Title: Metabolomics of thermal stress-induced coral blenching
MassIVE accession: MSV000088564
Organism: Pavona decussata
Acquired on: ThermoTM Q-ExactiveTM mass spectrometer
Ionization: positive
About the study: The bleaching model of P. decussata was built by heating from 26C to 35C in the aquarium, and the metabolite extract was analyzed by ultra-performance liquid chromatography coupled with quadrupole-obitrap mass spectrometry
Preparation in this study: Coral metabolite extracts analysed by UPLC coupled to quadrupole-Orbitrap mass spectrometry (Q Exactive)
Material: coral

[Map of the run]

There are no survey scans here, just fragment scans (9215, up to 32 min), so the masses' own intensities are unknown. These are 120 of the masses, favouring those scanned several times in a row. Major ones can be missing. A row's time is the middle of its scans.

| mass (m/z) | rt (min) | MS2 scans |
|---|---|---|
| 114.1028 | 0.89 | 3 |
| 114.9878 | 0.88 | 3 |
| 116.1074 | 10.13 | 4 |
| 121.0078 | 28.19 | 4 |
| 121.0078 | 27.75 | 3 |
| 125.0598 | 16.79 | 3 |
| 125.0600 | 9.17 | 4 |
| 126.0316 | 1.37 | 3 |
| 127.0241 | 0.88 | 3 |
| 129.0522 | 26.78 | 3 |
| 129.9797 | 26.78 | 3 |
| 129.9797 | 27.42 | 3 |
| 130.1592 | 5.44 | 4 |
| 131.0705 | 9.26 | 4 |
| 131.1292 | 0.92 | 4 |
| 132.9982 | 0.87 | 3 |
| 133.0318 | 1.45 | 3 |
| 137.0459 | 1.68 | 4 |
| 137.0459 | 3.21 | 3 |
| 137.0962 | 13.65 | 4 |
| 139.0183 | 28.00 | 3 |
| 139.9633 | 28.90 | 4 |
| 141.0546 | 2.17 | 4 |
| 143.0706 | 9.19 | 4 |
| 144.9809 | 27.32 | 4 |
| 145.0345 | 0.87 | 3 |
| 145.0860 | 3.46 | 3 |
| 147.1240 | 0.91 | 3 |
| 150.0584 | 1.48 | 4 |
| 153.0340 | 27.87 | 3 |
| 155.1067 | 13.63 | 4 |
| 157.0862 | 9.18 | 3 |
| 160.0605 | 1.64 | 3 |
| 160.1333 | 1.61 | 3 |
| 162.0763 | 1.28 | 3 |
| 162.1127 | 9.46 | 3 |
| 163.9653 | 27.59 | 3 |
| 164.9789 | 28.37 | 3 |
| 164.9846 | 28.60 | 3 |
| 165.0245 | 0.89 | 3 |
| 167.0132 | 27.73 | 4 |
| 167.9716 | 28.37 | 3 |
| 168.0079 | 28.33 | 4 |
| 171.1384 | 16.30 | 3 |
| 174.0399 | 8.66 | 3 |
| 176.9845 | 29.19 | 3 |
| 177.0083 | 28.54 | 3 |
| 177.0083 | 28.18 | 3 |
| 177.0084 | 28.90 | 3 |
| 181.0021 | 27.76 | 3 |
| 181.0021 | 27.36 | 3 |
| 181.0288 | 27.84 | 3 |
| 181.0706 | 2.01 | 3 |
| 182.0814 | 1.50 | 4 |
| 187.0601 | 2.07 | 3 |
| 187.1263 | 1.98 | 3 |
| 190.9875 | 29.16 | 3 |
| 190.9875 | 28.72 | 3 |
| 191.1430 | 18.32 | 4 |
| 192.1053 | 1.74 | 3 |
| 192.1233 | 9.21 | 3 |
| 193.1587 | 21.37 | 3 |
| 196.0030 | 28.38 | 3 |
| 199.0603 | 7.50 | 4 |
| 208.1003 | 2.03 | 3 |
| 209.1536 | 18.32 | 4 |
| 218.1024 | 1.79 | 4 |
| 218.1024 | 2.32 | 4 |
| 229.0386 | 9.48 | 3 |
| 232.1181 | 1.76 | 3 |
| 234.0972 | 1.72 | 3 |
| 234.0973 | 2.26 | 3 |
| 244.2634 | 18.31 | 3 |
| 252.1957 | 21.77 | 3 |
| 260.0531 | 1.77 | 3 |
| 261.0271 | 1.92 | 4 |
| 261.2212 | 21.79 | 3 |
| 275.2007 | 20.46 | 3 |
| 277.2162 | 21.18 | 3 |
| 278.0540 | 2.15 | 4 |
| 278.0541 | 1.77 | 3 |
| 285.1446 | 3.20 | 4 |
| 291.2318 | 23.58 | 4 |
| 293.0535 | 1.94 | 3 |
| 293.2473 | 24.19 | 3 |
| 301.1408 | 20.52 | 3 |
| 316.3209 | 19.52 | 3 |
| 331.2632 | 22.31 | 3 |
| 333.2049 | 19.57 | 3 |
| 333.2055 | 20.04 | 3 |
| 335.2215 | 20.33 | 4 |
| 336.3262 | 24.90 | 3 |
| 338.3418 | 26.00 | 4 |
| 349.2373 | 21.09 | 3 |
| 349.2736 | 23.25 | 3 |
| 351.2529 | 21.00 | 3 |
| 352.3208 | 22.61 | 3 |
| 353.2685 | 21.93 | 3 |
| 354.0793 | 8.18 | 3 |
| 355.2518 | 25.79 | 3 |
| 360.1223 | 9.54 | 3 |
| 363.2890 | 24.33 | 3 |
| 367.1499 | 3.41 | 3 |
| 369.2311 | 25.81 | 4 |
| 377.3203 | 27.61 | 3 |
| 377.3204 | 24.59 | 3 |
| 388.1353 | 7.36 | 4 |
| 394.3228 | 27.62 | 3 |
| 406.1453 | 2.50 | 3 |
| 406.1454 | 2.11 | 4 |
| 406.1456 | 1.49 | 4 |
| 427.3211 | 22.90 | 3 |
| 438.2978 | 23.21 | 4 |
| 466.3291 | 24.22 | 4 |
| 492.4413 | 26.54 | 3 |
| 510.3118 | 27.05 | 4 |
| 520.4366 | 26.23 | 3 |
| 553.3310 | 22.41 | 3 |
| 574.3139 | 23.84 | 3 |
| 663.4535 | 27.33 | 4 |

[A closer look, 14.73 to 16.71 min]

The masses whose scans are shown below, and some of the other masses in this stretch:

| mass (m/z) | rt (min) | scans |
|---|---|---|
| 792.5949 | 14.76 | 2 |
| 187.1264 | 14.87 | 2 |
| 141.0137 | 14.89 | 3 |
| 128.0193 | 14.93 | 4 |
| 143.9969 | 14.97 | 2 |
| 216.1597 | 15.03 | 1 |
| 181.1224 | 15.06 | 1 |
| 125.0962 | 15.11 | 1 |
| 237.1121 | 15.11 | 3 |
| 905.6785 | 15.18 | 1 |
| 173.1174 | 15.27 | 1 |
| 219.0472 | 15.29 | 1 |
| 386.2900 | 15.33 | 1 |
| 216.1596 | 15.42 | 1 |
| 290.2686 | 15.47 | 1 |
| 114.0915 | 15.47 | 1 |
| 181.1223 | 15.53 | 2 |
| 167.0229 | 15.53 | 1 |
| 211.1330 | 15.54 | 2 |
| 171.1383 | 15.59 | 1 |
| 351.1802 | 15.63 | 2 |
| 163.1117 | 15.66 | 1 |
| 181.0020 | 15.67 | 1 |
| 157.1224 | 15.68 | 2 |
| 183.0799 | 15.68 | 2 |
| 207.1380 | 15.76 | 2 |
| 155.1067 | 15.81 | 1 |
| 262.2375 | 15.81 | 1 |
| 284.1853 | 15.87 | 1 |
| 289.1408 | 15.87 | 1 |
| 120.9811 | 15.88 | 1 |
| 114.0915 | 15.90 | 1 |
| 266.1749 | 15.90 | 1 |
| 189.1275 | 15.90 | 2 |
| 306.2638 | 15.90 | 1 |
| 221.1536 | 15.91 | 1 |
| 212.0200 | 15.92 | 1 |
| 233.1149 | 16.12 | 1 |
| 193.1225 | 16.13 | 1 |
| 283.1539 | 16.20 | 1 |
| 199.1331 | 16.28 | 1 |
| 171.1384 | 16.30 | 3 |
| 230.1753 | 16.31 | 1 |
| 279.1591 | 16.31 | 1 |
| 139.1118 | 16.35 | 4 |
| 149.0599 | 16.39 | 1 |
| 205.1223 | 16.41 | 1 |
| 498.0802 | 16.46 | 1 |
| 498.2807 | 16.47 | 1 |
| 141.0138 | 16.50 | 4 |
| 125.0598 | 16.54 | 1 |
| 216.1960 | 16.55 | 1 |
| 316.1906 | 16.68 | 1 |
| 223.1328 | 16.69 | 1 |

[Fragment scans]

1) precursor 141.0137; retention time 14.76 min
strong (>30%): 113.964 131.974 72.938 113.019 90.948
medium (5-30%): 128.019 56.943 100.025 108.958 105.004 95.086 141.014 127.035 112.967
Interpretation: Reads as inorganic or metal-containing ion. (p = 0.80)

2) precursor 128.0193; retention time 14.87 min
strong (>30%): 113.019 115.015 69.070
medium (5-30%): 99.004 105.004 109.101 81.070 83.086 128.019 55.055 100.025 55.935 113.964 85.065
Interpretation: Losses from the precursor: CO to 100.025.

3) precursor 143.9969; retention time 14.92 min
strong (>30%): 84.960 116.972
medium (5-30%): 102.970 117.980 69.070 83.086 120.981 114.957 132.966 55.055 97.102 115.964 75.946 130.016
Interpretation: Reads as inorganic or metal-containing ion. (p = 0.80)

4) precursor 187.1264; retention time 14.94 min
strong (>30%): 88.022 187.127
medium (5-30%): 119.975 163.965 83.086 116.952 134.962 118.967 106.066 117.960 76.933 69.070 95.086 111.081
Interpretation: [M+H]+ of C9H18N2S, probably 3-cyclohexyl-1,1-dimethylthiourea, CN(C)C(=S)NC1CCCCC1. (p = 0.71).
Chance of each structure for C9H18N2S [M+H]+:
  3-cyclohexyl-1,1-dimethylthiourea, CN(C)C(=S)NC1CCCCC1: 0.71
  something else: 0.29
Assigned peaks:
  187.127 = C9H19N2S+ (precursor)
  95.086 = C7H11+
  88.022 = C3H6NS+
  83.086 = C6H11+ (piece *C1CCCCC1)
  69.070 = C5H9+

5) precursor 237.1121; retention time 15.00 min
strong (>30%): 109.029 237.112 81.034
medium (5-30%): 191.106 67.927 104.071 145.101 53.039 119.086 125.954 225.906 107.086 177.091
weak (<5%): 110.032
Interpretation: C13H17O4+; most likely C13H16O4 as [M+H]+. No structure assigned. (p = 0.70).
Chance of each structure for C13H16O4 [M+H]+:
  O=Cc1ccc(COC(=O)C2CCCCC2)o1 (in silico): 0.09
  [5-[(5-ethylfuran-2-yl)methoxymethyl]furan-2-yl]methanol, CCc1ccc(COCc2ccc(CO)o2)o1: 0.04
  something else: 0.87
Assigned peaks:
  237.112 = C13H17O4+ (precursor)
  191.106 = C12H15O2+
  177.091 = C11H13O2+
  145.101 = C11H13+
  119.086 = C9H11+
  109.029 = C6H5O2+
  107.086 = C8H11+
  81.034 = C5H5O+
  53.039 = C4H5+

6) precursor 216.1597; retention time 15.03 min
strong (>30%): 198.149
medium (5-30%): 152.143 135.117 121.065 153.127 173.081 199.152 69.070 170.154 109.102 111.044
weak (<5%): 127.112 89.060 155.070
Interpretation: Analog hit: a known compound | CCCC(C)CC(CN)CC(=O)O | [M+H]+ | delta +27.9949 | +CO. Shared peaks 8, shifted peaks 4. Likely C11H21NO3, observed as [M+H]+. Treat the relationship as a lead only.
Assigned peaks:
  198.149 = C11H20NO2+
  170.154 = C10H20NO+
  153.127 = C10H17O+
  152.143 = C10H18N+
  135.117 = C10H15+
  121.065 = C8H9O+
  111.044 = C6H7O2+
  109.102 = C8H13+
  69.070 = C5H9+

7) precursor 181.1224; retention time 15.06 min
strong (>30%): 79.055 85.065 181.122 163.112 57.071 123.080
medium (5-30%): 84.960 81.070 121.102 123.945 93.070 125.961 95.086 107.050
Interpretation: The ion is C11H17O2+. (p = 0.94).
Assigned peaks:
  181.122 = C11H17O2+ (precursor)
  163.112 = C11H15O+
  123.080 = C8H11O+
  121.102 = C9H13+
  107.050 = C7H7O+
  95.086 = C7H11+
  93.070 = C7H9+
  85.065 = C5H9O+
  81.070 = C6H9+
  79.055 = C6H7+
  57.071 = C4H9+

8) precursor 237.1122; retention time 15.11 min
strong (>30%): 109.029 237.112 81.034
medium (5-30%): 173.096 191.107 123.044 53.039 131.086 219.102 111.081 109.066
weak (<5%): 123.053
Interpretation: C13H17O4+; most likely C13H16O4 as [M+H]+. No structure assigned. (p = 0.71).
Chance of each structure for C13H16O4 [M+H]+:
  O=Cc1ccc(COC(=O)C2CCCCC2)o1 (in silico): 0.09
  [5-[(5-ethylfuran-2-yl)methoxymethyl]furan-2-yl]methanol, CCc1ccc(COCc2ccc(CO)o2)o1: 0.04
  something else: 0.87
Assigned peaks:
  237.112 = C13H17O4+ (precursor)
  219.102 = C13H15O3+
  191.107 = C12H15O2+
  173.096 = C12H13O+
  131.086 = C10H11+
  123.044 = C7H7O2+
  111.081 = C7H11O+
  109.066 = C7H9O+
  109.029 = C6H5O2+
  81.034 = C5H5O+
  53.039 = C4H5+

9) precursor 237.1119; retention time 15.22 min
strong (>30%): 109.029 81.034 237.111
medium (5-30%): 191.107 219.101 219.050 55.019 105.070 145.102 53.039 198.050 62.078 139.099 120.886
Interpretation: The ion is C13H17O4+. (p = 0.99).
Chance of each structure for C13H16O4 [M+H]+:
  O=Cc1ccc(COC(=O)C2CCCCC2)o1 (in silico): 0.09
  [5-[(5-ethylfuran-2-yl)methoxymethyl]furan-2-yl]methanol, CCc1ccc(COCc2ccc(CO)o2)o1: 0.04
  something else: 0.87
Assigned peaks:
  237.111 = C13H17O4+ (precursor)
  219.101 = C13H15O3+
  191.107 = C12H15O2+
  145.102 = C11H13+
  109.029 = C6H5O2+
  105.070 = C8H9+
  81.034 = C5H5O+
  55.019 = C3H3O+
  53.039 = C4H5+

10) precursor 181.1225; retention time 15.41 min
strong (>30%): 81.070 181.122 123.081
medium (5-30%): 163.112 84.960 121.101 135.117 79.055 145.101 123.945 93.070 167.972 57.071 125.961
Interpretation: The ion is C11H17O2+. (p = 1.00).
Assigned peaks:
  181.122 = C11H17O2+ (precursor)
  163.112 = C11H15O+
  145.101 = C11H13+
  135.117 = C10H15+
  123.081 = C8H11O+
  121.101 = C9H13+
  93.070 = C7H9+
  81.070 = C6H9+
  79.055 = C6H7+
  57.071 = C4H9+

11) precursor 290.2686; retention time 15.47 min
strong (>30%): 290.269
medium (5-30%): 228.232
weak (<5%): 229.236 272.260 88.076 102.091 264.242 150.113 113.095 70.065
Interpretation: C16H36NO3+; most likely C16H35NO3 as [M+H]+. No structure assigned. (p = 0.80).
Chance of each structure for C16H35NO3 [M+H]+:
  N,N-bis(2-hydroxyethyl)dodecan-1-amine oxide, CCCCCCCCCCCC[N+]([O-])(CCO)CCO: 0.23
  2-[decyl-[2-(2-hydroxyethoxy)ethyl]amino]ethanol, CCCCCCCCCCN(CCO)CCOCCO: 0.21
  1-[bis(2-hydroxyethyl)amino]dodecan-2-ol, CCCCCCCCCCC(O)CN(CCO)CCO: 0.05
  something else: 0.51
Assigned peaks:
  290.269 = C16H36NO3+ (precursor)
  272.260 = C16H34NO2+
  228.232 = C14H30NO+
  88.076 = C4H10NO+

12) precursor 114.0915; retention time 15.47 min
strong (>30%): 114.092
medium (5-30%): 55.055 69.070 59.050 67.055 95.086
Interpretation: The ion is C6H12NO+. (p = 1.00).
Assigned peaks:
  114.092 = C6H12NO+ (precursor)
  69.070 = C5H9+
  67.055 = C5H7+
  59.050 = C3H7O+
  55.055 = C4H7+

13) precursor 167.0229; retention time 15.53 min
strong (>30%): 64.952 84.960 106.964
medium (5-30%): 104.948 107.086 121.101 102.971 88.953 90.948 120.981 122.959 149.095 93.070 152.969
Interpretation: Reads as inorganic or metal-containing ion. (p = 0.65)

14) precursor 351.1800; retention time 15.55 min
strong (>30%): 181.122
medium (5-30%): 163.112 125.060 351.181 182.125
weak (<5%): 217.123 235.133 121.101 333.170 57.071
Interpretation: Ion formula probably C19H27O6+. (p = 0.82).
Chance of each structure for C19H26O6 [M+H]+:
  CC(=CC=C(O)C(=O)O)C(=O)CCC1C(=O)CCC2(C)C(O)CCC12: 0.24
  something else: 0.76
Assigned peaks:
  351.181 = C19H27O6+ (precursor)
  235.133 = C14H19O3+
  217.123 = C14H17O2+
  181.122 = C11H17O2+
  163.112 = C11H15O+
  125.060 = C7H9O2+

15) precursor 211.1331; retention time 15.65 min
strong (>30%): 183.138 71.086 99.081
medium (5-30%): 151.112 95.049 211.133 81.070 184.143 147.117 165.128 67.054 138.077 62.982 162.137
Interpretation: The ion is C12H19O3+. (p = 1.00).
Assigned peaks:
  211.133 = C12H19O3+ (precursor)
  183.138 = C11H19O2+
  165.128 = C11H17O+
  151.112 = C10H15O+
  147.117 = C11H15+
  99.081 = C6H11O+
  95.049 = C6H7O+
  81.070 = C6H9+
  71.086 = C5H11+
  67.054 = C5H7+

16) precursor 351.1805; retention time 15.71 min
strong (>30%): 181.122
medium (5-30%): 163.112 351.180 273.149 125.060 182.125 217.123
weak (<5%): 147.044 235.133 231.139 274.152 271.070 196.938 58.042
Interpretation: Ion formula probably C19H27O6+. (p = 0.82).
Chance of each structure for C19H26O6 [M+H]+:
  CC(=CC=C(O)C(=O)O)C(=O)CCC1C(=O)CCC2(C)C(O)CCC12: 0.24
  something else: 0.76
Assigned peaks:
  351.180 = C19H27O6+ (precursor)
  273.149 = C17H21O3+
  235.133 = C14H19O3+
  217.123 = C14H17O2+
  181.122 = C11H17O2+
  163.112 = C11H15O+
  147.044 = C9H7O2+
  125.060 = C7H9O2+

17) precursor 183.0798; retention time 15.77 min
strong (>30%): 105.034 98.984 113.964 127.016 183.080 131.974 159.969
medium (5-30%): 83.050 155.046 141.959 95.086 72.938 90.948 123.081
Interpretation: Losses from the precursor: C6H6 to 105.034. By mass alone: 95.086 C7H11+, 83.050 C5H7O+.

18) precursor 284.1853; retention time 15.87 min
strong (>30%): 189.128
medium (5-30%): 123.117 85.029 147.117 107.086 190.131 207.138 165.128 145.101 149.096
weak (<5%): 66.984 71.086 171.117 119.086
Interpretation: C15H26NO4+; most likely C15H22O4 as [M+NH4]+. No structure assigned. (p = 0.99). Class: Prenol lipids.
Assigned peaks:
  207.138 = C13H19O2+
  189.128 = C13H17O+
  165.128 = C11H17O+
  149.096 = C10H13O+
  147.117 = C11H15+
  145.101 = C11H13+
  123.117 = C9H15+
  107.086 = C8H11+
  85.029 = C4H5O2+

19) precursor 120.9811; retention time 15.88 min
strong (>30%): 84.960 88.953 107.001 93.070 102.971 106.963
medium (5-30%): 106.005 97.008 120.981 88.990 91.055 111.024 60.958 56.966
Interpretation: Losses from the precursor: H2O to 102.971, 2 H2O to 84.960, CH2O2 + H2O to 56.966.

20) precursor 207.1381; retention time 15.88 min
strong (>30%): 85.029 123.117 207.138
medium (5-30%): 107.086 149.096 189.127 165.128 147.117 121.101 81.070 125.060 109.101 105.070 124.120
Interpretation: The ion is C13H19O2+. (p = 1.00).
Assigned peaks:
  207.138 = C13H19O2+ (precursor)
  189.127 = C13H17O+
  165.128 = C11H17O+
  149.096 = C10H13O+
  147.117 = C11H15+
  125.060 = C7H9O2+
  123.117 = C9H15+
  121.101 = C9H13+
  109.101 = C8H13+
  107.086 = C8H11+
  105.070 = C8H9+
  85.029 = C4H5O2+
  81.070 = C6H9+

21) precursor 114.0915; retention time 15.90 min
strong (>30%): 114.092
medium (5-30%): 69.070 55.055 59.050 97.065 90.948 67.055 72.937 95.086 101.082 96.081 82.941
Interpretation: The ion is C6H12NO+. (p = 1.00).
Assigned peaks:
  114.092 = C6H12NO+ (precursor)
  97.065 = C6H9O+
  96.081 = C6H10N+
  69.070 = C5H9+
  67.055 = C5H7+
  59.050 = C3H7O+
  55.055 = C4H7+

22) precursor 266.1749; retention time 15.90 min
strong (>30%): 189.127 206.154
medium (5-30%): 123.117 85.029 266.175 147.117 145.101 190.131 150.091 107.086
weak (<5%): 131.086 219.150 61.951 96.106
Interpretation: The ion is C15H24NO3+. (p = 0.99).
Assigned peaks:
  266.175 = C15H24NO3+ (precursor)
  206.154 = C13H20NO+
  189.127 = C13H17O+
  150.091 = C9H12NO+
  147.117 = C11H15+
  145.101 = C11H13+
  123.117 = C9H15+
  107.086 = C8H11+
  85.029 = C4H5O2+

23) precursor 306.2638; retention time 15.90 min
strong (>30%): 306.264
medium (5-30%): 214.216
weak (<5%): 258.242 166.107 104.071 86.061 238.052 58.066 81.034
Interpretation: The ion is C16H36NO4+. (p = 0.97).
Chance of each structure:
  CCCCCCCCCC[N+](CO)(CCO)CC(O)CO as [M]+ (in silico): 0.09
  CCCCCCCCCC[N+](CCO)(CCO)CC(O)O as [M]+ (in silico): 0.08
  3-[decyl(2,3-dihydroxypropyl)amino]propane-1,2-diol, CCCCCCCCCCN(CC(O)CO)CC(O)CO as [M+H]+: 0.03
  something else: 0.80
Assigned peaks:
  306.264 = C16H36NO4+ (precursor)
  258.242 = C15H32NO2+
  214.216 = C13H28NO+
  166.107 = C6H16NO4+
  104.071 = C4H10NO2+
  86.061 = C4H8NO+
  81.034 = C5H5O+
  58.066 = C3H8N+

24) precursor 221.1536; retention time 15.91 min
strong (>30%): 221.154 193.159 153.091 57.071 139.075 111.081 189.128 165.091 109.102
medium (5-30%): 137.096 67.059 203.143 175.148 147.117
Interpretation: The ion is C14H21O2+. (p = 1.00).
Assigned peaks:
  221.154 = C14H21O2+ (precursor)
  203.143 = C14H19O+
  193.159 = C13H21O+
  189.128 = C13H17O+
  175.148 = C13H19+
  165.091 = C10H13O2+
  153.091 = C9H13O2+
  147.117 = C11H15+
  139.075 = C8H11O2+
  137.096 = C9H13O+
  111.081 = C7H11O+
  109.102 = C8H13+
  57.071 = C4H9+

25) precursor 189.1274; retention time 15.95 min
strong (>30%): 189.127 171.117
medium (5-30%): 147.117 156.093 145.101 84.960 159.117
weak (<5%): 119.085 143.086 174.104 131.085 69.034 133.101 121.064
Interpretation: The ion is C13H17O+. (p = 1.00).
Assigned peaks:
  189.127 = C13H17O+ (precursor)
  171.117 = C13H15+
  159.117 = C12H15+
  156.093 = C12H12+•
  147.117 = C11H15+
  145.101 = C11H13+
  143.086 = C11H11+
  133.101 = C10H13+
  131.085 = C10H11+
  121.064 = C8H9O+
  119.085 = C9H11+
  69.034 = C4H5O+

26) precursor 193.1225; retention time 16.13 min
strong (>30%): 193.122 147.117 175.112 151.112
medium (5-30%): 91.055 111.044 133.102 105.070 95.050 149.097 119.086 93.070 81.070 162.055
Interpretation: [M+H-H2O]+ of C12H18O3; best candidate, uncertain: Jasmonic acid, CCC=CCC1C(=O)CCC1CC(=O)O. (p = 0.56).
Chance of each structure for C12H18O3 [M+H-H2O]+:
  Jasmonic acid, CCC=CCC1C(=O)CCC1CC(=O)O: 0.56
  something else: 0.44
Assigned peaks:
  193.122 = C12H17O2+ (precursor)
  175.112 = C12H15O+
  151.112 = C10H15O+
  149.097 = C10H13O+
  147.117 = C11H15+
  133.102 = C10H13+
  119.086 = C9H11+
  111.044 = C6H7O2+
  105.070 = C8H9+
  95.050 = C6H7O+
  93.070 = C7H9+
  91.055 = C7H7+
  81.070 = C6H9+

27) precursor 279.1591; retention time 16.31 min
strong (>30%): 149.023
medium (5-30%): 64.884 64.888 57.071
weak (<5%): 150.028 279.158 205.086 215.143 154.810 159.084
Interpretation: Tentatively Dibutyl phthalate, CCCCOC(=O)c1ccccc1C(=O)OCCCC or a related isomer (C16H22O4, [M+H]+). (p = 0.66). Class: Benzene and substituted derivatives.
Chance of each structure for C16H22O4 [M+H]+:
  Dibutyl phthalate, CCCCOC(=O)c1ccccc1C(=O)OCCCC: 0.49
  Butyl isobutyl phthalate, CCCCOC(=O)c1ccccc1C(=O)OCC(C)C: 0.21
  Diisobutyl phthalate, CC(C)COC(=O)c1ccccc1C(=O)OCC(C)C: 0.05
  Octyl hydrogen phthalate, CCCCCCCCOC(=O)c1ccccc1C(=O)O: 0.05
  something else: 0.20
Assigned peaks:
  279.158 = C16H23O4+ (precursor)
  149.023 = C8H5O3+
  57.071 = C4H9+

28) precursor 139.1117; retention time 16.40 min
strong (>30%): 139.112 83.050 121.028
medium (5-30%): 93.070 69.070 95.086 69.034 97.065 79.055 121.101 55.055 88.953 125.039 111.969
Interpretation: The ion is C9H15O+. (p = 1.00).
Assigned peaks:
  139.112 = C9H15O+ (precursor)
  121.101 = C9H13+
  97.065 = C6H9O+
  95.086 = C7H11+
  93.070 = C7H9+
  83.050 = C5H7O+
  79.055 = C6H7+
  69.070 = C5H9+
  69.034 = C4H5O+
  55.055 = C4H7+

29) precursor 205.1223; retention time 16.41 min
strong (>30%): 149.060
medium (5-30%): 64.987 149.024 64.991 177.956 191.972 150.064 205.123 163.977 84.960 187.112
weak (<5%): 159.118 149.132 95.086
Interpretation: The ion is C13H17O2+. (p = 1.00).
Assigned peaks:
  205.123 = C13H17O2+ (precursor)
  187.112 = C13H15O+
  159.118 = C12H15+
  149.132 = C11H17+
  149.060 = C9H9O2+
  95.086 = C7H11+

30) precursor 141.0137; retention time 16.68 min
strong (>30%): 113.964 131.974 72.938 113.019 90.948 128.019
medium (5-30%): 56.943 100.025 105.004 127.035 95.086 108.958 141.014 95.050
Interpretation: Reads as inorganic or metal-containing ion. (p = 0.80)

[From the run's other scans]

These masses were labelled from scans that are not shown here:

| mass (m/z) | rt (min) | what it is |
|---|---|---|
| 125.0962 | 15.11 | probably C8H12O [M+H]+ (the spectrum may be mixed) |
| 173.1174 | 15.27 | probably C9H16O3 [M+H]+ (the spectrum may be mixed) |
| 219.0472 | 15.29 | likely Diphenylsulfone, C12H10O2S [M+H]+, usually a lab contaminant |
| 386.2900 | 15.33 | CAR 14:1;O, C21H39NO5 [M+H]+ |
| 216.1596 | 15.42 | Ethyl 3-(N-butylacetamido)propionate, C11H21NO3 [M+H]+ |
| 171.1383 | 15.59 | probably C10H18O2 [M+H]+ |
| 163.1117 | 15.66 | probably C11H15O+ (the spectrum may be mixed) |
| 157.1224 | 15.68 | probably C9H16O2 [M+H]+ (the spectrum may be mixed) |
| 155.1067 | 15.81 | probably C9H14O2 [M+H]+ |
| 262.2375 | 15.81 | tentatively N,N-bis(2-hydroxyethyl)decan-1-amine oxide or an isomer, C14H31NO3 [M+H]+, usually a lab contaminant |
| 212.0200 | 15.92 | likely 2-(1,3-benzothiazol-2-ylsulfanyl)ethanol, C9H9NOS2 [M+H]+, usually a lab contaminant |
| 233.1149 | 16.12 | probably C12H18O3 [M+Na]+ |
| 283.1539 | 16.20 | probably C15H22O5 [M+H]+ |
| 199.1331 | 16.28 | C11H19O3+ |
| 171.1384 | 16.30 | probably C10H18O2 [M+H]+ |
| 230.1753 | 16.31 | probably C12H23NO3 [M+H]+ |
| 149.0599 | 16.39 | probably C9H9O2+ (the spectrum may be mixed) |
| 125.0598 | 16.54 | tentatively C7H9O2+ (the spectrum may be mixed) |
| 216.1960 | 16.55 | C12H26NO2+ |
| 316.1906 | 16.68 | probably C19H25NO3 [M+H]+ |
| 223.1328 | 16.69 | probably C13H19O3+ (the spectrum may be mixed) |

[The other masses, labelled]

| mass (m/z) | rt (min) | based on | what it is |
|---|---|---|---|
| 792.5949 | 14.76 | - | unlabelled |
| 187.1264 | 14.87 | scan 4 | likely 3-cyclohexyl-1,1-dimethylthiourea, C9H18N2S [M+H]+ |
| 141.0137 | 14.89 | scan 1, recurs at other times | probably an inorganic or metal-containing ion (perhaps background, or a peak's tail) |
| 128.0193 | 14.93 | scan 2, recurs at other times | unlabelled (perhaps background, or a peak's tail) |
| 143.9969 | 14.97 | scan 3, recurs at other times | probably an inorganic or metal-containing ion (perhaps background, or a peak's tail) |
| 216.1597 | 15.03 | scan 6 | probably C11H21NO3 [M+H]+ |
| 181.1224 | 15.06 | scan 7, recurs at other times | C11H17O2+ (perhaps background, or a peak's tail) |
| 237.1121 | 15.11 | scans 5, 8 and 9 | probably C13H16O4 [M+H]+ |
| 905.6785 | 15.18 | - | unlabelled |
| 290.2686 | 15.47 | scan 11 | probably C16H35NO3 [M+H]+ |
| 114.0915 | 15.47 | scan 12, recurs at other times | C6H12NO+ (perhaps background, or a peak's tail) |
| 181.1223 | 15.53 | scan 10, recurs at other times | C11H17O2+ (perhaps background, or a peak's tail) |
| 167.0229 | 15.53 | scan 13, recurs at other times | probably an inorganic or metal-containing ion (perhaps background, or a peak's tail) |
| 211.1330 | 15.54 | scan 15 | C12H19O3+ |
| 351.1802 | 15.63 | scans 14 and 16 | tentatively C19H27O6+ |
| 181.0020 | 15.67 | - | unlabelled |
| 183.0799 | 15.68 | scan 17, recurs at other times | unlabelled (perhaps background, or a peak's tail) |
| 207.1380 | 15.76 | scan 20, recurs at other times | C13H19O2+ (perhaps background, or a peak's tail) |
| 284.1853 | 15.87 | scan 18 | probably C15H22O4 [M+NH4]+ |
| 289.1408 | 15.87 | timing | probably [M+Na]+ of the molecule that gives 284.1853 (C15H22O4) |
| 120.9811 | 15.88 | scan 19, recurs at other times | unlabelled (perhaps background, or a peak's tail) |
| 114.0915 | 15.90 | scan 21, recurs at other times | C6H12NO+ (perhaps background, or a peak's tail) |
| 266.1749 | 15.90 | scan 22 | C15H24NO3+ |
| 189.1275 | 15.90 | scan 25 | C13H17O+ |
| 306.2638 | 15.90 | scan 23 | C16H36NO4+ |
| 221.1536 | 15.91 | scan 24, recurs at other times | C14H21O2+ (perhaps background, or a peak's tail) |
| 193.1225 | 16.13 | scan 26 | tentatively Jasmonic acid, C12H18O3 [M+H-H2O]+ |
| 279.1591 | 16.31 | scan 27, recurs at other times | tentatively Dibutyl phthalate or an isomer, C16H22O4 [M+H]+, usually a lab contaminant (perhaps background, or a peak's tail) |
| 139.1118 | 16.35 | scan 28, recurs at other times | C9H15O+ (perhaps background, or a peak's tail) |
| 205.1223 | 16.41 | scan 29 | C13H17O2+ |
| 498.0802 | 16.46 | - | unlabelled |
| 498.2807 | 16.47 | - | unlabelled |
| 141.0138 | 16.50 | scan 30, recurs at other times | probably an inorganic or metal-containing ion (perhaps background, or a peak's tail) |

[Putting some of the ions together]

- At 15.87 min, 2 masses probably come from one molecule, C15H22O4: 284.1853 [M+NH4]+ and 289.1408 [M+Na]+.